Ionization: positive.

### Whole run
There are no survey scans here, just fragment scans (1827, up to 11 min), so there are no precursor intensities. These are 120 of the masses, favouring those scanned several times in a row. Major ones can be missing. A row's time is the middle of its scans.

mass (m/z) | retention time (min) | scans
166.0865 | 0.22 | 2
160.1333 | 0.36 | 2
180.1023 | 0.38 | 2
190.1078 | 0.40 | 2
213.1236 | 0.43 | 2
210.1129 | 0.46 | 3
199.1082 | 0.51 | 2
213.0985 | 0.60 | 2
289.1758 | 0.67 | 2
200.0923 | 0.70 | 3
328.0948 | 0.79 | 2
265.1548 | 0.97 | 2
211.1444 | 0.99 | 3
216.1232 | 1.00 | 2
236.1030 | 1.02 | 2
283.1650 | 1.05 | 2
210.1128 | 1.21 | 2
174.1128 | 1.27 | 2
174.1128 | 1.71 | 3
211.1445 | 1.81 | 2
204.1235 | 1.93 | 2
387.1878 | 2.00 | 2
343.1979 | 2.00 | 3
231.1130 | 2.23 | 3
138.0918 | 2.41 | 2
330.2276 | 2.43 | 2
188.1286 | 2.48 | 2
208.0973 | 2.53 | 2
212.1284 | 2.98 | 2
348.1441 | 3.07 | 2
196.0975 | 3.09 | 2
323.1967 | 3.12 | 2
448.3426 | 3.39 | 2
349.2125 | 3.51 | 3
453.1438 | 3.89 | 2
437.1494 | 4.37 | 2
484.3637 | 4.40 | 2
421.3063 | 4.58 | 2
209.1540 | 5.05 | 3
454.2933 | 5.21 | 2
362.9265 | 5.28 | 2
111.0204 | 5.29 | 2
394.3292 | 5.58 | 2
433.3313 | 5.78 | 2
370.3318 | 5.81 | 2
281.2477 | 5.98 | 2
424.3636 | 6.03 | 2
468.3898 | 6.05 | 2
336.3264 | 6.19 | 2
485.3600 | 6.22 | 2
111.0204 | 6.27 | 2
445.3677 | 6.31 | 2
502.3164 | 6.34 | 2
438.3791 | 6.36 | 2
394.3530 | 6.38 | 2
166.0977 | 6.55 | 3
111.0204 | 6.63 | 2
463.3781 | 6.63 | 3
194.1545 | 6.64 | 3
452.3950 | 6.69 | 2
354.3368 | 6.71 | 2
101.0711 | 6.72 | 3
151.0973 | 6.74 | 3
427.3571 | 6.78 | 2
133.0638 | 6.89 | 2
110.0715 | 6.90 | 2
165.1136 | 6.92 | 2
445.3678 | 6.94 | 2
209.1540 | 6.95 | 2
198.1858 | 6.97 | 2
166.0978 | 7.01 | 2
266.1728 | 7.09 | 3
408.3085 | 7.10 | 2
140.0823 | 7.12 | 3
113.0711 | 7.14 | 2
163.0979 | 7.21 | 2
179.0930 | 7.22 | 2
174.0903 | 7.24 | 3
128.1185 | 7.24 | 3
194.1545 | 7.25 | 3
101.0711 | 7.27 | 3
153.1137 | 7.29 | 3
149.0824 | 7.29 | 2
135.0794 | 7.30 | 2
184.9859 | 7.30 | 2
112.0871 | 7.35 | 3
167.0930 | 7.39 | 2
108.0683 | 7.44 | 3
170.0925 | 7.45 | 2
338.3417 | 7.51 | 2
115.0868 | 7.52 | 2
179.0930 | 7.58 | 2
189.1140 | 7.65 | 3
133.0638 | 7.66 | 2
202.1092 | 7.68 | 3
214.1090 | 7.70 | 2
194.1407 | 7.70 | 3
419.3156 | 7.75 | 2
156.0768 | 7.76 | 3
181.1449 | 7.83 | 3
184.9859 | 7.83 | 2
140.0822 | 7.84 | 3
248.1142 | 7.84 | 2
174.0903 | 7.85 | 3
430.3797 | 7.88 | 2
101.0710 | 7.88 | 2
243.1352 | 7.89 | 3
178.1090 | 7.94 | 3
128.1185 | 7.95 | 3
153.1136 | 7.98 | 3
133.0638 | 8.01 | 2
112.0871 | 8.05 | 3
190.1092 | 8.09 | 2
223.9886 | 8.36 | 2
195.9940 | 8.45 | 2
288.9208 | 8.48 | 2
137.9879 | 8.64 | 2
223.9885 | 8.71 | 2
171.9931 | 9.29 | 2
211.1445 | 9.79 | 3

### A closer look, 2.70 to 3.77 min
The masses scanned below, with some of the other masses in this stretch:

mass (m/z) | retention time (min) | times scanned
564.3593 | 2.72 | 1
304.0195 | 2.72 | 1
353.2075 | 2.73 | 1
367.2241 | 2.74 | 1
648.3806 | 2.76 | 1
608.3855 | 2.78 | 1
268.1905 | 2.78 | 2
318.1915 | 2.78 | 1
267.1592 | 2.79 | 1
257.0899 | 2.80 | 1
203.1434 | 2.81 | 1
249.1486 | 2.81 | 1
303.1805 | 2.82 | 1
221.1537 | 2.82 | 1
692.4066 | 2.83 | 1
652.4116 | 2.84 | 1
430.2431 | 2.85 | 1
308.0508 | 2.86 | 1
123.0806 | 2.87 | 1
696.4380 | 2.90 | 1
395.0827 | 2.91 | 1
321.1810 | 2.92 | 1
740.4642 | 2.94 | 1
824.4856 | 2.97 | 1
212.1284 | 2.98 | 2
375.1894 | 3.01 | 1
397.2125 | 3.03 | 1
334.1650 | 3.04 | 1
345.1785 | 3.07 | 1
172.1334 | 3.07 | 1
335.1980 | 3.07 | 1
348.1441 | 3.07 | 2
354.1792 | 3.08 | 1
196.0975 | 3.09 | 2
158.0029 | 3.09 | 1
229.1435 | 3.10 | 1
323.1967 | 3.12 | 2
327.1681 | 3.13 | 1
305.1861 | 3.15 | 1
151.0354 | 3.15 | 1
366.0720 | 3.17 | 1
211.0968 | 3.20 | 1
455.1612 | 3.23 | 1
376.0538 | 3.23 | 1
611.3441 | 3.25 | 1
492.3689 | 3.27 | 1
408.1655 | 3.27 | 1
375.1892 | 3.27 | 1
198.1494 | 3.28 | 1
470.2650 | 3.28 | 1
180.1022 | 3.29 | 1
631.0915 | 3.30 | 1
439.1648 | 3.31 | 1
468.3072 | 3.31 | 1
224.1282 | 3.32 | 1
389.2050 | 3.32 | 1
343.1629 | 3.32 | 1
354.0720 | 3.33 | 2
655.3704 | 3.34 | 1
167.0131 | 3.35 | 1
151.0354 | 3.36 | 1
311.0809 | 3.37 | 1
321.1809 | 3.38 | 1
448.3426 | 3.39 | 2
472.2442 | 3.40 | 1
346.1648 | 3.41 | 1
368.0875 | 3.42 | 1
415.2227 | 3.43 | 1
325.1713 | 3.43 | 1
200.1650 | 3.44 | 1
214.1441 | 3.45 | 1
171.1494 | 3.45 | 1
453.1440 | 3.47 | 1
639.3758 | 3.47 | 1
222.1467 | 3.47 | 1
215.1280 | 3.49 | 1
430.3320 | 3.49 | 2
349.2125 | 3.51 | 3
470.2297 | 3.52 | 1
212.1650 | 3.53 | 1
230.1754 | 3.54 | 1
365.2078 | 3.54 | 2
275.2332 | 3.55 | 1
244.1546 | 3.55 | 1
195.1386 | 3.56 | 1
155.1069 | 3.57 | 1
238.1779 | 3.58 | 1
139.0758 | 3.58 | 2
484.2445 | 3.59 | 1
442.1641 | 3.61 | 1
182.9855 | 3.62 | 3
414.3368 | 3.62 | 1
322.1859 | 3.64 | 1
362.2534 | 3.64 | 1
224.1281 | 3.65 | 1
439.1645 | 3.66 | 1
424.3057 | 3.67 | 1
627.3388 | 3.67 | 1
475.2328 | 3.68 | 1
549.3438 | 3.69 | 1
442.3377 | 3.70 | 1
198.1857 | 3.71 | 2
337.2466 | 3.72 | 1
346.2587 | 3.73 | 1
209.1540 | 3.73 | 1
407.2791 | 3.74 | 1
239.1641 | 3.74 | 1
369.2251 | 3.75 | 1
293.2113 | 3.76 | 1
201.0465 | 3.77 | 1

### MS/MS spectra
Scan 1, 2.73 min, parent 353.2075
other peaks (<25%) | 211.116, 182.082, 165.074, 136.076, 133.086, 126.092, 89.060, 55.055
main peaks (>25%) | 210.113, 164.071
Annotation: Low-mass fragments fit 136.076 C8H10NO+, 133.086 C6H13O3+, 126.092 C7H12NO+, 89.060 C4H9O2+. Commonly read as 89.060 (polyethylene glycol unit), though other structures fit. Formula candidates: C18H29N2O5+, score 0.50. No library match.

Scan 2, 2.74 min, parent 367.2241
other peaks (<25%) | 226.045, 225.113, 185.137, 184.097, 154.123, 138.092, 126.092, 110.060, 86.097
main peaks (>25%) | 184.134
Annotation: Low-mass fragments fit 154.123 C9H16NO+, 138.092 C8H12NO+, 126.092 C7H12NO+, 110.060 C6H8NO+, 86.097 C5H12N+. Formula: undetermined. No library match.

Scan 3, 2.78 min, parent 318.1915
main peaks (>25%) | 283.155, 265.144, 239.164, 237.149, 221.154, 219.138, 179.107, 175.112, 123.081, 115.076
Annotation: Tentative composition C15H28NO6+. This ion alone may not settle the call. (p = 0.67).
Peak formulas, by exact mass:
  115.076 C6H11O2+
  123.081 C8H11O+
  175.112 C12H15O+
  219.138 C14H19O2+
  221.154 C14H21O2+
  237.149 C14H21O3+
  239.164 C14H23O3+
  265.144 C15H21O4+
  283.155 C15H23O5+

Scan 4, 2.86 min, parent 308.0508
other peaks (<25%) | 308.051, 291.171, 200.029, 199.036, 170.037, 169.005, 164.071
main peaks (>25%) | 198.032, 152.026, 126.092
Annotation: [M+H]+ of C15H14ClNO2S, probably Clopidogrel carboxylic acid, O=C(O)C(c1ccccc1Cl)N1CCc2sccc2C1. (p = 0.88).
Peak formulas, by exact mass:
  126.092 C7H12NO+
  152.026 C8H7ClN+
  164.071 C9H10NO2+
  169.005 C8H6ClO2+ (piece *C(C(=O)O)c1ccccc1Cl)
  170.037 C8H9ClNO+
  198.032 C9H9ClNO2+
  200.029 C9H11ClNS+
  308.051 C15H15ClNO2S+ (precursor)
Candidates for C15H14ClNO2S [M+H]+, with the chance of each:
  Clopidogrel carboxylic acid, O=C(O)C(c1ccccc1Cl)N1CCc2sccc2C1: 0.88
  other: 0.12

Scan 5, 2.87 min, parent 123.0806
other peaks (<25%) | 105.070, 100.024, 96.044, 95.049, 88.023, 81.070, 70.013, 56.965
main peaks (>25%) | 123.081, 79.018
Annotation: Ion formula C8H11O+; adduct and structure open. May be an in-source fragment.

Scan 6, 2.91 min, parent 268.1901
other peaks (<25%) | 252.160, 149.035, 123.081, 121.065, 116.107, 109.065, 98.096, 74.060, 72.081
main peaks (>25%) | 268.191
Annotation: Low-mass fragments fit 123.081 C8H11O+, 121.065 C8H9O+, 116.107 C6H14NO+, 109.065 C7H9O+, 98.096 C6H12N+, 74.060 C3H8NO+, 72.081 C4H10N+. Formula: undetermined. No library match.

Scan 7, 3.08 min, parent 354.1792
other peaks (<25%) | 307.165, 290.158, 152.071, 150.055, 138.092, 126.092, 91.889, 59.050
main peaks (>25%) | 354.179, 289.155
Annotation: C18H25N3NaO3+; most likely C18H25N3O3 as [M+Na]+. No structure assigned. (p = 0.91). Likely class: Carboxylic acids and derivatives. This ion alone may not settle the call.
Peak formulas, by exact mass:
  59.050 C3H7O+
  126.092 C7H12NO+
  138.092 C8H12NO+
  150.055 C8H8NO2+
  152.071 C8H10NO2+
  289.155 C16H21N2O3+
  307.165 C17H22N3NaO+•
  354.179 C18H25N3NaO3+ (precursor)

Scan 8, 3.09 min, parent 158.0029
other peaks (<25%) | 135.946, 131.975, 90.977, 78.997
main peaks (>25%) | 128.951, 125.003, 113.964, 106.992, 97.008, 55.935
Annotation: Formula: undetermined. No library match.

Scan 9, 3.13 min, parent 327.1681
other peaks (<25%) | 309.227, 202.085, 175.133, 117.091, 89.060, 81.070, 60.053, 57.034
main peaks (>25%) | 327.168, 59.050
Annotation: Ion formula C17H24N2NaO3+; adduct and structure open. This ion alone may not settle the call. (p = 0.96).
Peak formulas, by exact mass:
  57.034 C3H5O+
  59.050 C3H7O+
  81.070 C6H9+
  117.091 C6H13O2+
  175.133 C9H19O3+
  202.085 C10H13NNaO2+
  327.168 C17H24N2NaO3+ (precursor)

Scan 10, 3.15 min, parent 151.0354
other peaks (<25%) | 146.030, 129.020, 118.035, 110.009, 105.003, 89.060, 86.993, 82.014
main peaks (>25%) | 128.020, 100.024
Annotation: Reads as magnesium adduct ion (MgC5H7N2O2+). (p = 0.79)

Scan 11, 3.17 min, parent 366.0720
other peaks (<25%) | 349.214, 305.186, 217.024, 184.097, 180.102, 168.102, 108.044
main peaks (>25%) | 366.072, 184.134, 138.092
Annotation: Tentative composition C16H14F2N3O3S+. This ion alone may not settle the call.

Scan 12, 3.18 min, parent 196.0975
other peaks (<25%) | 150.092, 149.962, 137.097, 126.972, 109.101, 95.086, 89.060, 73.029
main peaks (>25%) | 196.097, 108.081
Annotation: Tentative composition C10H14NO3+. May be an in-source fragment. (p = 0.77).
Peak formulas, by exact mass:
  73.029 C3H5O2+
  89.060 C4H9O2+
  95.086 C7H11+
  108.081 C7H10N+
  109.101 C8H13+
  137.097 C9H13O+
  150.092 C9H12NO+
  196.097 C10H14NO3+ (precursor)

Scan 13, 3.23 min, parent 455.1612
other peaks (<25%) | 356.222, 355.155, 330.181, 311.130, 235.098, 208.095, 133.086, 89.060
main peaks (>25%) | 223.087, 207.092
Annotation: Tentative composition C22H24ClN6O3+. A better scan would help confirm this. (p = 0.68).
Peak formulas, by exact mass:
  207.092 C14H11N2+
  223.087 C14H11N2O+
  235.098 C14H11N4+
  311.130 C20H15N4+
  355.155 C22H19N4O+

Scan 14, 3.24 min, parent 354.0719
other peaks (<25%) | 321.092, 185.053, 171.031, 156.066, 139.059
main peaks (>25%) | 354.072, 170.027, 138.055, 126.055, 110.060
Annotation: C15H13F2N3O3S, seen as [M+H]+. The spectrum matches 4'-O-Demethyl pantoprazole sulfide, COc1c(CSc2nc3ccc(OC(F)F)cc3[nH]2)[nH]ccc1=O (MSI level 2).
Peak formulas, by exact mass:
  110.060 C6H8NO+
  126.055 C6H8NO2+ (piece *c1[nH]ccc(=O)c1OC)
  170.027 C7H8NO2S+ (piece *SCc1[nH]ccc(=O)c1OC)
  185.053 C8H7F2N2O+ (piece *c1nc2ccc(OC(F)F)cc2[nH]1)
  354.072 C15H14F2N3O3S+ (precursor)

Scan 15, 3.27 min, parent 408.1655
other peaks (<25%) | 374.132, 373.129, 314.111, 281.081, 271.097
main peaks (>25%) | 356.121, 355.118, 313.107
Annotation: [M+NH4]+ of C20H22O8; best candidate, uncertain: COc1cc(CCC(=O)O)cc(-c2cc(CCC(=O)O)cc(OC)c2O)c1O. (p = 0.64). Likely class: Phenylpropanoic acids.
Peak formulas, by exact mass:
  271.097 C16H15O4+
  281.081 C17H13O4+
  313.107 C18H17O5+
  355.118 C20H19O6+
  373.129 C20H21O7+
Candidates for C20H22O8 [M+NH4]+, with the chance of each:
  COc1cc(CCC(=O)O)cc(-c2cc(CCC(=O)O)cc(OC)c2O)c1O: 0.64
  other: 0.36

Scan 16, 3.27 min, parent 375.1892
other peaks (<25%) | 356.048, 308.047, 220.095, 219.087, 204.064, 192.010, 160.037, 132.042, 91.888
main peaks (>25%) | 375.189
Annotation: Tentative composition C18H28N2NaO5+. This ion alone may not settle the call. (p = 0.69).
Peak formulas, by exact mass:
  132.042 C6H7NNaO+
  160.037 C7H7NNaO2+
  204.064 C9H11NNaO3+
  219.087 C10H14NNaO3+•
  220.095 C10H15NNaO3+
  375.189 C18H28N2NaO5+ (precursor)

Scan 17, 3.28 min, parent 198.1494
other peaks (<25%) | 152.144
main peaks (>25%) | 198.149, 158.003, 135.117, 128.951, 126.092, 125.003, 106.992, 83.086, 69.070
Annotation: Tentative composition C11H20NO2+. A better scan would help confirm this. (p = 0.69).
Peak formulas, by exact mass:
  69.070 C5H9+
  83.086 C6H11+
  126.092 C7H12NO+
  135.117 C10H15+
  152.144 C10H18N+
  198.149 C11H20NO2+ (precursor)

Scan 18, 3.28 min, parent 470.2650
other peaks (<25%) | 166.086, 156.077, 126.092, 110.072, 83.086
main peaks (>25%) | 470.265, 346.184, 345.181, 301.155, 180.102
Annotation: Ion formula C26H36N3O5+; adduct and structure open. May be an in-source fragment. (p = 0.91).
Peak formulas, by exact mass:
  83.086 C6H11+
  110.072 C5H8N3+
  126.092 C7H12NO+
  156.077 C6H10N3O2+
  166.086 C9H12NO2+
  180.102 C10H14NO2+
  301.155 C17H21N2O3+
  345.181 C19H25N2O4+
  470.265 C26H36N3O5+ (precursor)

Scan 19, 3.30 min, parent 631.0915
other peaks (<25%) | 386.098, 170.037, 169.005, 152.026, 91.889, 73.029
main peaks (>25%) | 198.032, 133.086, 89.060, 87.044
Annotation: Low-mass fragments fit 133.086 C6H13O3+, 89.060 C4H9O2+, 87.044 C4H7O2+, 73.029 C3H5O2+. Commonly read as 133.086 (polyethylene glycol unit), 89.060 (polyethylene glycol unit), though other structures fit. Formula: undetermined. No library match.

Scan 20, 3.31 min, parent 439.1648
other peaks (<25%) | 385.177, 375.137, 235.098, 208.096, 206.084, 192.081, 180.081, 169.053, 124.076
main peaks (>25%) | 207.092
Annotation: Tentatively CC(O)CCc1nc(Cl)c(CO)n1Cc1ccc(-c2ccccc2-c2nn[nH]n2)cc1 or a related isomer (C22H23ClN6O2, [M+H]+). (p = 0.52).
Peak formulas, by exact mass:
  180.081 C13H10N+
  192.081 C14H10N+
  207.092 C14H11N2+
  235.098 C14H11N4+
  385.177 C22H21N6O+
Candidates for C22H23ClN6O2 [M+H]+, with the chance of each:
  CC(O)CCc1nc(Cl)c(CO)n1Cc1ccc(-c2ccccc2-c2nn[nH]n2)cc1: 0.41
  CCCC(O)c1nc(Cl)c(CO)n1Cc1ccc(-c2ccccc2-c2nn[nH]n2)cc1: 0.06
  other: 0.53

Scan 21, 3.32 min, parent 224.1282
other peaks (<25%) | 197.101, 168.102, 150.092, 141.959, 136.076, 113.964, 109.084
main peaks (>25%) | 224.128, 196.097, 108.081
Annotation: Tentative composition C12H18NO3+. (p = 0.62).
Peak formulas, by exact mass:
  108.081 C7H10N+
  136.076 C8H10NO+
  150.092 C9H12NO+
  168.102 C9H14NO2+
  196.097 C10H14NO3+
  224.128 C12H18NO3+ (precursor)

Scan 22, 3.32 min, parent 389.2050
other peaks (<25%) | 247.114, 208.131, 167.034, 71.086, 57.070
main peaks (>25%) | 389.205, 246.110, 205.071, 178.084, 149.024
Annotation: Tentative composition C19H30N2NaO5+. (p = 0.51).
Peak formulas, by exact mass:
  57.070 C4H9+
  71.086 C5H11+
  149.024 C8H5O3+
  167.034 C8H7O4+
  178.084 C8H13NNaO2+
  205.071 C9H12NNaO3+•
  208.131 C10H19NNaO2+
  246.110 C12H17NNaO3+
  389.205 C19H30N2NaO5+ (precursor)

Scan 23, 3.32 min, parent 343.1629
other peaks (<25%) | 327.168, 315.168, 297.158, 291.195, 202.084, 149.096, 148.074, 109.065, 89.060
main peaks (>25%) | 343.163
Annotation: C17H24N2NaO4+; most likely C17H24N2O4 as [M+Na]+. No structure assigned. A better scan would help confirm this. (p = 0.82).
Peak formulas, by exact mass:
  109.065 C7H9O+
  148.074 C7H11NNaO+
  149.096 C10H13O+
  202.084 C10H13NNaO2+
  297.158 C16H22N2NaO2+
  315.168 C16H24N2NaO3+
  343.163 C17H24N2NaO4+ (precursor)
Candidates for C17H24N2O4 [M+Na]+, with the chance of each:
  COC(=O)C(Cc1ccccc1)NC(=O)C(CC(C)C)NC=O: 0.22
  5-formamido-6-oxo-6-(4-phenylbutylamino)hexanoic acid, O=CNC(CCCC(=O)O)C(=O)NCCCCc1ccccc1: 0.03
  other: 0.75

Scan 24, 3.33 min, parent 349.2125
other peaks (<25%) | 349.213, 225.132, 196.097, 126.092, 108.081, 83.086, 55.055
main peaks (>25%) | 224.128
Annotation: Formula candidates: C19H29N2O4+, score 0.87. The first would be C19H28N2O4 as [M+H]+. Under C19H29N2O4+: peaks explained: 224.128 C12H18NO3+, 196.097 C10H14NO3+, 126.092 C7H12NO+, 108.081 C7H10N+, 83.086 C6H11+. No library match.

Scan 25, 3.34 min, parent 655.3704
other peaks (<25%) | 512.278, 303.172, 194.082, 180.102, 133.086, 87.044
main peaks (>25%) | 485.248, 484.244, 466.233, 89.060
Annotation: Tentative composition C35H51N4O8+. This spectrum alone may not be enough to confirm it. (p = 0.63).
Peak formulas, by exact mass:
  87.044 C4H7O2+
  180.102 C10H14NO2+
  194.082 C10H12NO3+
  303.172 C17H23N2O3+
  466.233 C26H32N3O5+
  484.244 C26H34N3O6+

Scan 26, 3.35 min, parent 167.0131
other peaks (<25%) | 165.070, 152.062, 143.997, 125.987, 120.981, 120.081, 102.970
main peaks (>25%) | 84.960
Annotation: Likely inorganic or metal-containing ion. (p = 0.80)

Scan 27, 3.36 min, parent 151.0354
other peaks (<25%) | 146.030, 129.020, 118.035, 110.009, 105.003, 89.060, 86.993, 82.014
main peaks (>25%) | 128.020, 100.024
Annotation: Reads as magnesium adduct ion (MgC5H7N2O2+). (p = 0.79)

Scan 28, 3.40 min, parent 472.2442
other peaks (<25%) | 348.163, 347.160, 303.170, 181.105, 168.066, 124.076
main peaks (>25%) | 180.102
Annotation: C25H34N3O6+; most likely C25H33N3O6 as [M+H]+. No structure assigned. A better scan would help confirm this. (p = 0.74).
Peak formulas, by exact mass:
  124.076 C7H10NO+
  168.066 C8H10NO3+
  180.102 C10H14NO2+
  303.170 C17H23N2O3+
  347.160 C18H23N2O5+

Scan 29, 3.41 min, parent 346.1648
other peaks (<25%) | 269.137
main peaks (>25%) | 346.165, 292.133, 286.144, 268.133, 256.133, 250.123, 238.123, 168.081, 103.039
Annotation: C19H24NO5+; most likely C19H23NO5 as [M+H]+. No structure assigned. (p = 0.90).
Peak formulas, by exact mass:
  103.039 C4H7O3+
  168.081 C12H10N+
  238.123 C16H16NO+
  250.123 C17H16NO+
  256.133 C16H18NO2+
  268.133 C17H18NO2+
  286.144 C17H20NO3+
  292.133 C19H18NO2+
  346.165 C19H24NO5+ (precursor)

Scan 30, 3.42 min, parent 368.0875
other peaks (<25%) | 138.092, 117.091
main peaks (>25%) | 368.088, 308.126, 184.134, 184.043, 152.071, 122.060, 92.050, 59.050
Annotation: [M+H]+ of C16H15F2N3O3S; best candidate, uncertain: Pantoprazole sulfide, COc1ccnc(CSc2nc3ccc(OC(F)F)cc3[nH]2)c1OC. (p = 0.69). Likely class: Benzimidazoles.
Peak formulas, by exact mass:
  59.050 C3H7O+
  92.050 C6H6N+
  117.091 C6H13O2+
  122.060 C7H8NO+
  138.092 C8H12NO+
  152.071 C8H10NO2+
  368.088 C16H16F2N3O3S+ (precursor)
Candidates for C16H15F2N3O3S [M+H]+, with the chance of each:
  Pantoprazole sulfide, COc1ccnc(CSc2nc3ccc(OC(F)F)cc3[nH]2)c1OC: 0.69
  other: 0.31

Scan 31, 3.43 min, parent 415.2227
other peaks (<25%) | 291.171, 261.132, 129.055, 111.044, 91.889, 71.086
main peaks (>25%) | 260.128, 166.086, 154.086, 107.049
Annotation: C23H31N2O5+; most likely C23H30N2O5 as [M+H]+. No structure assigned. (p = 0.76).
Peak formulas, by exact mass:
  71.086 C5H11+
  107.049 C7H7O+
  111.044 C6H7O2+
  129.055 C6H9O3+
  154.086 C8H12NO2+
  166.086 C9H12NO2+
  260.128 C15H18NO3+
  291.171 C16H23N2O3+

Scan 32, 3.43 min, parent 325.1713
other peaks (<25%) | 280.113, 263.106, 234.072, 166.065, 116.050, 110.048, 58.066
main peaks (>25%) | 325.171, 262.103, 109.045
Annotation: [M+H]+ of Citalopram (C20H21FN2O); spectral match. CN(C)CCCC1(c2ccc(F)cc2)OCc2cc(C#N)ccc21.
Peak formulas, by exact mass:
  58.066 C3H8N+ dimethyliminium
  109.045 C7H6F+ fluorobenzyl
  116.050 C8H6N+
  166.065 C12H8N+
  262.103 C18H13FN+
  280.113 C18H15FNO+
  325.171 C20H22FN2O+ (precursor)

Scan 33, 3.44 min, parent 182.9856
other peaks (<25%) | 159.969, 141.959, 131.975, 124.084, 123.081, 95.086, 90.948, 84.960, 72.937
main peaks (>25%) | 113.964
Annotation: Likely inorganic or metal-containing ion. (p = 0.80)

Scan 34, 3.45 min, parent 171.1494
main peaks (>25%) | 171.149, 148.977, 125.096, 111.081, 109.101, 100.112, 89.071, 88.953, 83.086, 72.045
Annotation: Tentative composition C9H19N2O+. (p = 0.57).
Peak formulas, by exact mass:
  72.045 C3H6NO+
  83.086 C6H11+
  89.071 C3H9N2O+
  100.112 C6H14N+
  109.101 C8H13+
  111.081 C7H11O+
  125.096 C8H13O+
  171.149 C9H19N2O+ (precursor)

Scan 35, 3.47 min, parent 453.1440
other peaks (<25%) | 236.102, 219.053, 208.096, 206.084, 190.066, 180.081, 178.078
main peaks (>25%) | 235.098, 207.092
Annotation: Ion formula C22H22ClN6O3+; adduct and structure open. (p = 0.93).
Peak formulas, by exact mass:
  180.081 C13H10N+
  190.066 C14H8N+
  207.092 C14H11N2+
  219.053 C8H12ClN2O3+
  235.098 C14H11N4+

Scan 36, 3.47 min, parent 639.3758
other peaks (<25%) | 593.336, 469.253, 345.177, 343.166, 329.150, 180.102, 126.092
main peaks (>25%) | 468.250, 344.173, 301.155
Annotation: Tentative composition C35H51N4O7+. (p = 0.77).
Peak formulas, by exact mass:
  126.092 C7H12NO+
  180.102 C10H14NO2+
  301.155 C17H21N2O3+
  329.150 C18H21N2O4+
  343.166 C19H23N2O4+
  344.173 C19H24N2O4+•
  468.250 C26H34N3O5+
  593.336 C33H45N4O6+

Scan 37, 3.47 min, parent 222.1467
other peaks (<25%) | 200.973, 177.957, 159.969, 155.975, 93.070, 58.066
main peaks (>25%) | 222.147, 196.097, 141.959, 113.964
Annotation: Likely inorganic or metal-containing ion. A better scan would help confirm this. (p = 0.78)

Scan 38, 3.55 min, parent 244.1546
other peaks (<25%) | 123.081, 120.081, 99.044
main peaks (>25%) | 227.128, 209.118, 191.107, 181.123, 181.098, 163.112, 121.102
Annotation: Ion formula C12H22NO4+; adduct and structure open. (p = 1.00).
Peak formulas, by exact mass:
  99.044 C5H7O2+
  121.102 C9H13+
  123.081 C8H11O+
  163.112 C11H15O+
  181.123 C11H17O2+
  191.107 C12H15O2+
  209.118 C12H17O3+
  227.128 C12H19O4+

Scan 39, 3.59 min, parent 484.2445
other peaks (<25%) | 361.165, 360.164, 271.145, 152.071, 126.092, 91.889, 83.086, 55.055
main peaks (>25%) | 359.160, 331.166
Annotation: Ion formula C26H34N3O6+; adduct and structure open. (p = 0.98).
Peak formulas, by exact mass:
  55.055 C4H7+
  83.086 C6H11+
  126.092 C7H12NO+
  152.071 C8H10NO2+
  271.145 C16H19N2O2+
  331.166 C18H23N2O4+
  359.160 C19H23N2O5+

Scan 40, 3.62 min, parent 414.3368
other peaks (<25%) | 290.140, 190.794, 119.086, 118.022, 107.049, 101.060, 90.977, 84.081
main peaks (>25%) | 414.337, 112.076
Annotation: Ion formula C27H44NO2+; adduct and structure open. (p = 0.92).
Peak formulas, by exact mass:
  84.081 C5H10N+
  101.060 C5H9O2+
  107.049 C7H7O+
  112.076 C6H10NO+
  119.086 C9H11+
  414.337 C27H44NO2+ (precursor)
Candidates for C27H43NO2 [M+H]+, with the chance of each:
  CC(C)CCCC(C)C1CCC2C3CC(=O)C4=CC(=NO)CCC4(C)C3CCC12C: 0.16
  other: 0.84

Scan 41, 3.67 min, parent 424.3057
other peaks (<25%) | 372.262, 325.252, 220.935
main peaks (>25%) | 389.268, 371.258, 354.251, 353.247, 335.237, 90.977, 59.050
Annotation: C24H42NO5+; most likely C24H38O5 as [M+NH4]+. No structure assigned. (p = 0.92).
Peak formulas, by exact mass:
  59.050 C3H7O+
  325.252 C23H33O+
  335.237 C24H31O+
  353.247 C24H33O2+
  371.258 C24H35O3+
Candidates for C24H38O5 [M+NH4]+, with the chance of each:
  3-alpha-7-beta-12-keto, CC(CCC(=O)O)C1CCC2C3C(O)CC4CC(O)CCC4(C)C3CC(=O)C12C: 0.35
  7-Ketodeoxycholic acid, CC(CCC(=O)O)C1CCC2C3C(=O)CC4CC(O)CCC4(C)C3CC(O)C12C: 0.10
  3beta,7alpha,12alpha-Trihydroxychol-5-en-24-oic Acid, CC(CCC(=O)O)C1CCC2C3C(O)C=C4CC(O)CCC4(C)C3CC(O)C12C: 0.05
  other: 0.50

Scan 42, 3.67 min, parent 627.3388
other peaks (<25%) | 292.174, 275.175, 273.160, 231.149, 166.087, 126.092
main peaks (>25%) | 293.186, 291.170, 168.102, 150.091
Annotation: Ion formula C33H47N4O8+; adduct and structure open. (p = 0.93). Likely class: Tetrapyrroles and derivatives.
Peak formulas, by exact mass:
  126.092 C7H12NO+
  150.091 C9H12NO+
  166.087 C9H12NO2+
  168.102 C9H14NO2+
  231.149 C14H19N2O+
  273.160 C16H21N2O2+
  275.175 C16H23N2O2+
  291.170 C16H23N2O3+
  293.186 C16H25N2O3+

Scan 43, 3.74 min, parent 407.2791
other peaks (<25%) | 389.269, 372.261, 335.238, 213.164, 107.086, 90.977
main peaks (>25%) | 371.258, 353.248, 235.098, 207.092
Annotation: Elutes with scan 41, and together they fit one molecule, C24H38O5, as [M+NH4]+ there and [M+H]+ here. Tentatively 3-alpha-7-beta-12-keto, CC(CCC(=O)O)C1CCC2C3C(O)CC4CC(O)CCC4(C)C3CC(=O)C12C or a related isomer (C24H38O5, [M+H]+). (p = 0.70).
Peak formulas, by exact mass:
  107.086 C8H11+
  213.164 C16H21+
  235.098 C13H15O4+
  335.238 C24H31O+
  353.248 C24H33O2+
  371.258 C24H35O3+
  389.269 C24H37O4+
Candidates for C24H38O5 [M+H]+, with the chance of each:
  3-alpha-7-beta-12-keto, CC(CCC(=O)O)C1CCC2C3C(O)CC4CC(O)CCC4(C)C3CC(=O)C12C: 0.17
  3alpha,9alpha-Dihydroxy-11-oxo-5beta-cholan-24-oic Acid, CC(CCC(=O)O)C1CCC2C3CCC4CC(O)CCC4(C)C3(O)C(=O)CC12C: 0.07
  3alpha,12beta-Dihydroxy-11-oxo-5beta-cholan-24-oic Acid, CC(CCC(=O)O)C1CCC2C3CCC4CC(O)CCC4(C)C3C(=O)C(O)C12C: 0.06
  other: 0.70

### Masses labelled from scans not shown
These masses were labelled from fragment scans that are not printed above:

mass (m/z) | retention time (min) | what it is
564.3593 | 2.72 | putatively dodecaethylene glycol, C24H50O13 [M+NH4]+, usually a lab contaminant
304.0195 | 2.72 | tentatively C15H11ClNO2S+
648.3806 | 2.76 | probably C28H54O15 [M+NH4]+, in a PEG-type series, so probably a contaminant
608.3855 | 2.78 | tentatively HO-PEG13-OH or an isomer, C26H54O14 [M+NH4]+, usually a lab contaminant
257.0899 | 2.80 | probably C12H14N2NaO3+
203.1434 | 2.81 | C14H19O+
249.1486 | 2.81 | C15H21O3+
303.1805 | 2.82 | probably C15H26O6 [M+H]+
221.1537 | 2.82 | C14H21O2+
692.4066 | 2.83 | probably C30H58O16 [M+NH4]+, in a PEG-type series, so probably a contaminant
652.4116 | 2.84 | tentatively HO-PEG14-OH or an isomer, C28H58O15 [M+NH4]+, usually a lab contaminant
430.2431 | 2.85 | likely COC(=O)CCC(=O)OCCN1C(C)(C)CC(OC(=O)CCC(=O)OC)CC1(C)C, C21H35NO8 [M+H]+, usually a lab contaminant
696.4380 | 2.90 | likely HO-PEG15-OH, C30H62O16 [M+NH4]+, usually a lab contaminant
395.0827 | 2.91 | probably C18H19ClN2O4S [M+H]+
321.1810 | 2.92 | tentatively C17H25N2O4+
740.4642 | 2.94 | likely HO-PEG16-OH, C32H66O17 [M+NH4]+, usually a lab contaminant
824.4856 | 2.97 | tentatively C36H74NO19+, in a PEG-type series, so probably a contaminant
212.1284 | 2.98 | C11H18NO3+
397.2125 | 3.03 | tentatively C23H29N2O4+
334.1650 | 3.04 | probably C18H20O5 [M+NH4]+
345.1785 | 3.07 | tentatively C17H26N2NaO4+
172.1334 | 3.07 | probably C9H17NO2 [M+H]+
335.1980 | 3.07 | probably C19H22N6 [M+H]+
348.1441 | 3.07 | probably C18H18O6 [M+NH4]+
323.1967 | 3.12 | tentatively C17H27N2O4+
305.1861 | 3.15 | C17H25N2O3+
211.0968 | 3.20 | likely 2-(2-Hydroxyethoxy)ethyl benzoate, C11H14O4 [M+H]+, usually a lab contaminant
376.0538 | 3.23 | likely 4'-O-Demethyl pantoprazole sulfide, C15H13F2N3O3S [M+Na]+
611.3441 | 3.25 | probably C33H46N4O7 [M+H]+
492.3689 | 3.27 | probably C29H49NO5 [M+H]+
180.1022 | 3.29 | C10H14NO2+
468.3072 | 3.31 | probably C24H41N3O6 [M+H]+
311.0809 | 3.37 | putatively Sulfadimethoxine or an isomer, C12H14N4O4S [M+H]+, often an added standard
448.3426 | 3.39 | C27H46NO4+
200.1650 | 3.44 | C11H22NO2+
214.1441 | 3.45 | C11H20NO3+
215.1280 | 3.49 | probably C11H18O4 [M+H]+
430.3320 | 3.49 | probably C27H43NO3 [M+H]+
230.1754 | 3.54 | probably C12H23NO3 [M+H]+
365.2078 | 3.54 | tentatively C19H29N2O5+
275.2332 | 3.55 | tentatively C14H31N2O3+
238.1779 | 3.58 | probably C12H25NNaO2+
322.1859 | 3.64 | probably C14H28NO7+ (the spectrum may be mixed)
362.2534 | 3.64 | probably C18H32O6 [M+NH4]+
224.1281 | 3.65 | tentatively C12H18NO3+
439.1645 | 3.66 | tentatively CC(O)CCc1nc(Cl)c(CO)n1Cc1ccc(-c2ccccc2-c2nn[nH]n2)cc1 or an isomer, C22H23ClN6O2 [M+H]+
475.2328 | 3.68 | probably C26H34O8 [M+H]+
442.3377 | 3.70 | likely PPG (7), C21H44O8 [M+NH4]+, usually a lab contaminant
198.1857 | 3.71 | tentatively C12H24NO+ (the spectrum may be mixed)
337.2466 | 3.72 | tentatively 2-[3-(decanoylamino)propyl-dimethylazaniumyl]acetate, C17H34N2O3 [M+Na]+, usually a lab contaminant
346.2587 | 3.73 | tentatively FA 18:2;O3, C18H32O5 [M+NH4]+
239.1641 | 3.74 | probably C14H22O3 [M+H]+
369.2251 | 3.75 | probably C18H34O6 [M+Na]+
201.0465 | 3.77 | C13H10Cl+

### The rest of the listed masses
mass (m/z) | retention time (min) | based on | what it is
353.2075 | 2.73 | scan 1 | unlabelled
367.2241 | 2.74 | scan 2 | unlabelled
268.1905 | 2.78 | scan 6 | unlabelled
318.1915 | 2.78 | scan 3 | tentatively C15H28NO6+
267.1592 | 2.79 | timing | probably [M+H-2H2O]+ of the molecule that gives 303.1805 (C15H26O6)
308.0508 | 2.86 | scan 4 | likely Clopidogrel carboxylic acid, C15H14ClNO2S [M+H]+
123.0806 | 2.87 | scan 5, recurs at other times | probably C8H11O+ (perhaps background, or a peak's tail)
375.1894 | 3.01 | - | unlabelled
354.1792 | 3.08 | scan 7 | probably C18H25N3O3 [M+Na]+
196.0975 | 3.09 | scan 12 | tentatively C10H14NO3+
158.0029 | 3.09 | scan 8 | unlabelled
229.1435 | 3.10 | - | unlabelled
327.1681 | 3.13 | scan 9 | probably C17H24N2NaO3+
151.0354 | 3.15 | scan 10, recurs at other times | probably a magnesium adduct ion (perhaps background, or a peak's tail)
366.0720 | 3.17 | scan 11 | tentatively C16H14F2N3O3S+
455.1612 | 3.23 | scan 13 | tentatively C22H24ClN6O3+
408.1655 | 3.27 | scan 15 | tentatively COc1cc(CCC(=O)O)cc(-c2cc(CCC(=O)O)cc(OC)c2O)c1O, C20H22O8 [M+NH4]+
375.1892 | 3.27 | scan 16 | tentatively C18H28N2NaO5+
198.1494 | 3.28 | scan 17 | tentatively C11H20NO2+
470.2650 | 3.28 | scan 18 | probably C26H36N3O5+
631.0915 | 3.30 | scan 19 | unlabelled
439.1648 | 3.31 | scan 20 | tentatively CC(O)CCc1nc(Cl)c(CO)n1Cc1ccc(-c2ccccc2-c2nn[nH]n2)cc1 or an isomer, C22H23ClN6O2 [M+H]+
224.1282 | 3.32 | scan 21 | tentatively C12H18NO3+
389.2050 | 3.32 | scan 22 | tentatively C19H30N2NaO5+
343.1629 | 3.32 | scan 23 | probably C17H24N2O4 [M+Na]+
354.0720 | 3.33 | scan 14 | putatively 4'-O-Demethyl pantoprazole sulfide, C15H13F2N3O3S [M+H]+
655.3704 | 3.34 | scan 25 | tentatively C35H51N4O8+
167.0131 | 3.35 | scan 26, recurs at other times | probably an inorganic or metal-containing ion (perhaps background, or a peak's tail)
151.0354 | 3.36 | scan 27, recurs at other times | probably a magnesium adduct ion (perhaps background, or a peak's tail)
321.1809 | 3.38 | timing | probably [M+H]+ of the molecule that gives 343.1629 (C17H24N2O4)
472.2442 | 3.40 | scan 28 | probably C25H33N3O6 [M+H]+
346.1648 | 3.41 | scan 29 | probably C19H23NO5 [M+H]+
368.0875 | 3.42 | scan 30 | tentatively Pantoprazole sulfide, C16H15F2N3O3S [M+H]+
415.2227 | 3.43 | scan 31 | probably C23H30N2O5 [M+H]+
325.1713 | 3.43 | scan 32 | putatively Citalopram, C20H21FN2O [M+H]+
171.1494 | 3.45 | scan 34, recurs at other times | tentatively C9H19N2O+ (perhaps background, or a peak's tail)
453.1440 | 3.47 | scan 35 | C22H22ClN6O3+
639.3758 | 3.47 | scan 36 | tentatively C35H51N4O7+
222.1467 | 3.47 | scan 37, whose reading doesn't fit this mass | unlabelled
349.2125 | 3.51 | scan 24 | unlabelled
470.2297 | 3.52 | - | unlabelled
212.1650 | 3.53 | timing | probably [M+H-H2O]+ of the molecule that gives 230.1754 (C12H23NO3)
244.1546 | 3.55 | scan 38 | C12H22NO4+
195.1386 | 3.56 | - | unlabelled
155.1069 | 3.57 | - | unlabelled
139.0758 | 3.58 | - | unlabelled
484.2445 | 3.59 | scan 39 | C26H34N3O6+
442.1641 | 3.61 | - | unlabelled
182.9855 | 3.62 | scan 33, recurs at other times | probably an inorganic or metal-containing ion (perhaps background, or a peak's tail)
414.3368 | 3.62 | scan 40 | C27H44NO2+
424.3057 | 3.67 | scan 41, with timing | probably [M+NH4]+ of the molecule that gives 407.2791 (tentatively 3-alpha-7-beta-12-keto or an isomer)
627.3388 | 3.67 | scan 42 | C33H47N4O8+
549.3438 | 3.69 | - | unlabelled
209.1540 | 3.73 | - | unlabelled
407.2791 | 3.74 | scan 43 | tentatively 3-alpha-7-beta-12-keto or an isomer, C24H38O5 [M+H]+
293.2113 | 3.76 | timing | probably [M+H-2H2O]+ of the molecule that gives 346.2587 (tentatively FA 18:2;O3)

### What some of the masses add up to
- At 2.82 min, 2 masses probably come from one molecule, C15H26O6: 303.1805 [M+H]+ and 267.1592 [M+H-2H2O]+.
- At 3.32 min, 2 masses probably come from one molecule, C17H24N2O4: 343.1629 [M+Na]+ and 321.1809 [M+H]+.
- At 3.54 min, 2 masses probably come from one molecule, C12H23NO3: 230.1754 [M+H]+ and 212.1650 [M+H-H2O]+.
- At 3.73 min, 2 masses probably come from one molecule, tentatively FA 18:2;O3 (C18H32O5): 346.2587 [M+NH4]+ and 293.2113 [M+H-2H2O]+.
- At 3.74 min, 2 masses probably come from one molecule, tentatively 3-alpha-7-beta-12-keto or an isomer (C24H38O5): 407.2791 [M+H]+ and 424.3057 [M+NH4]+.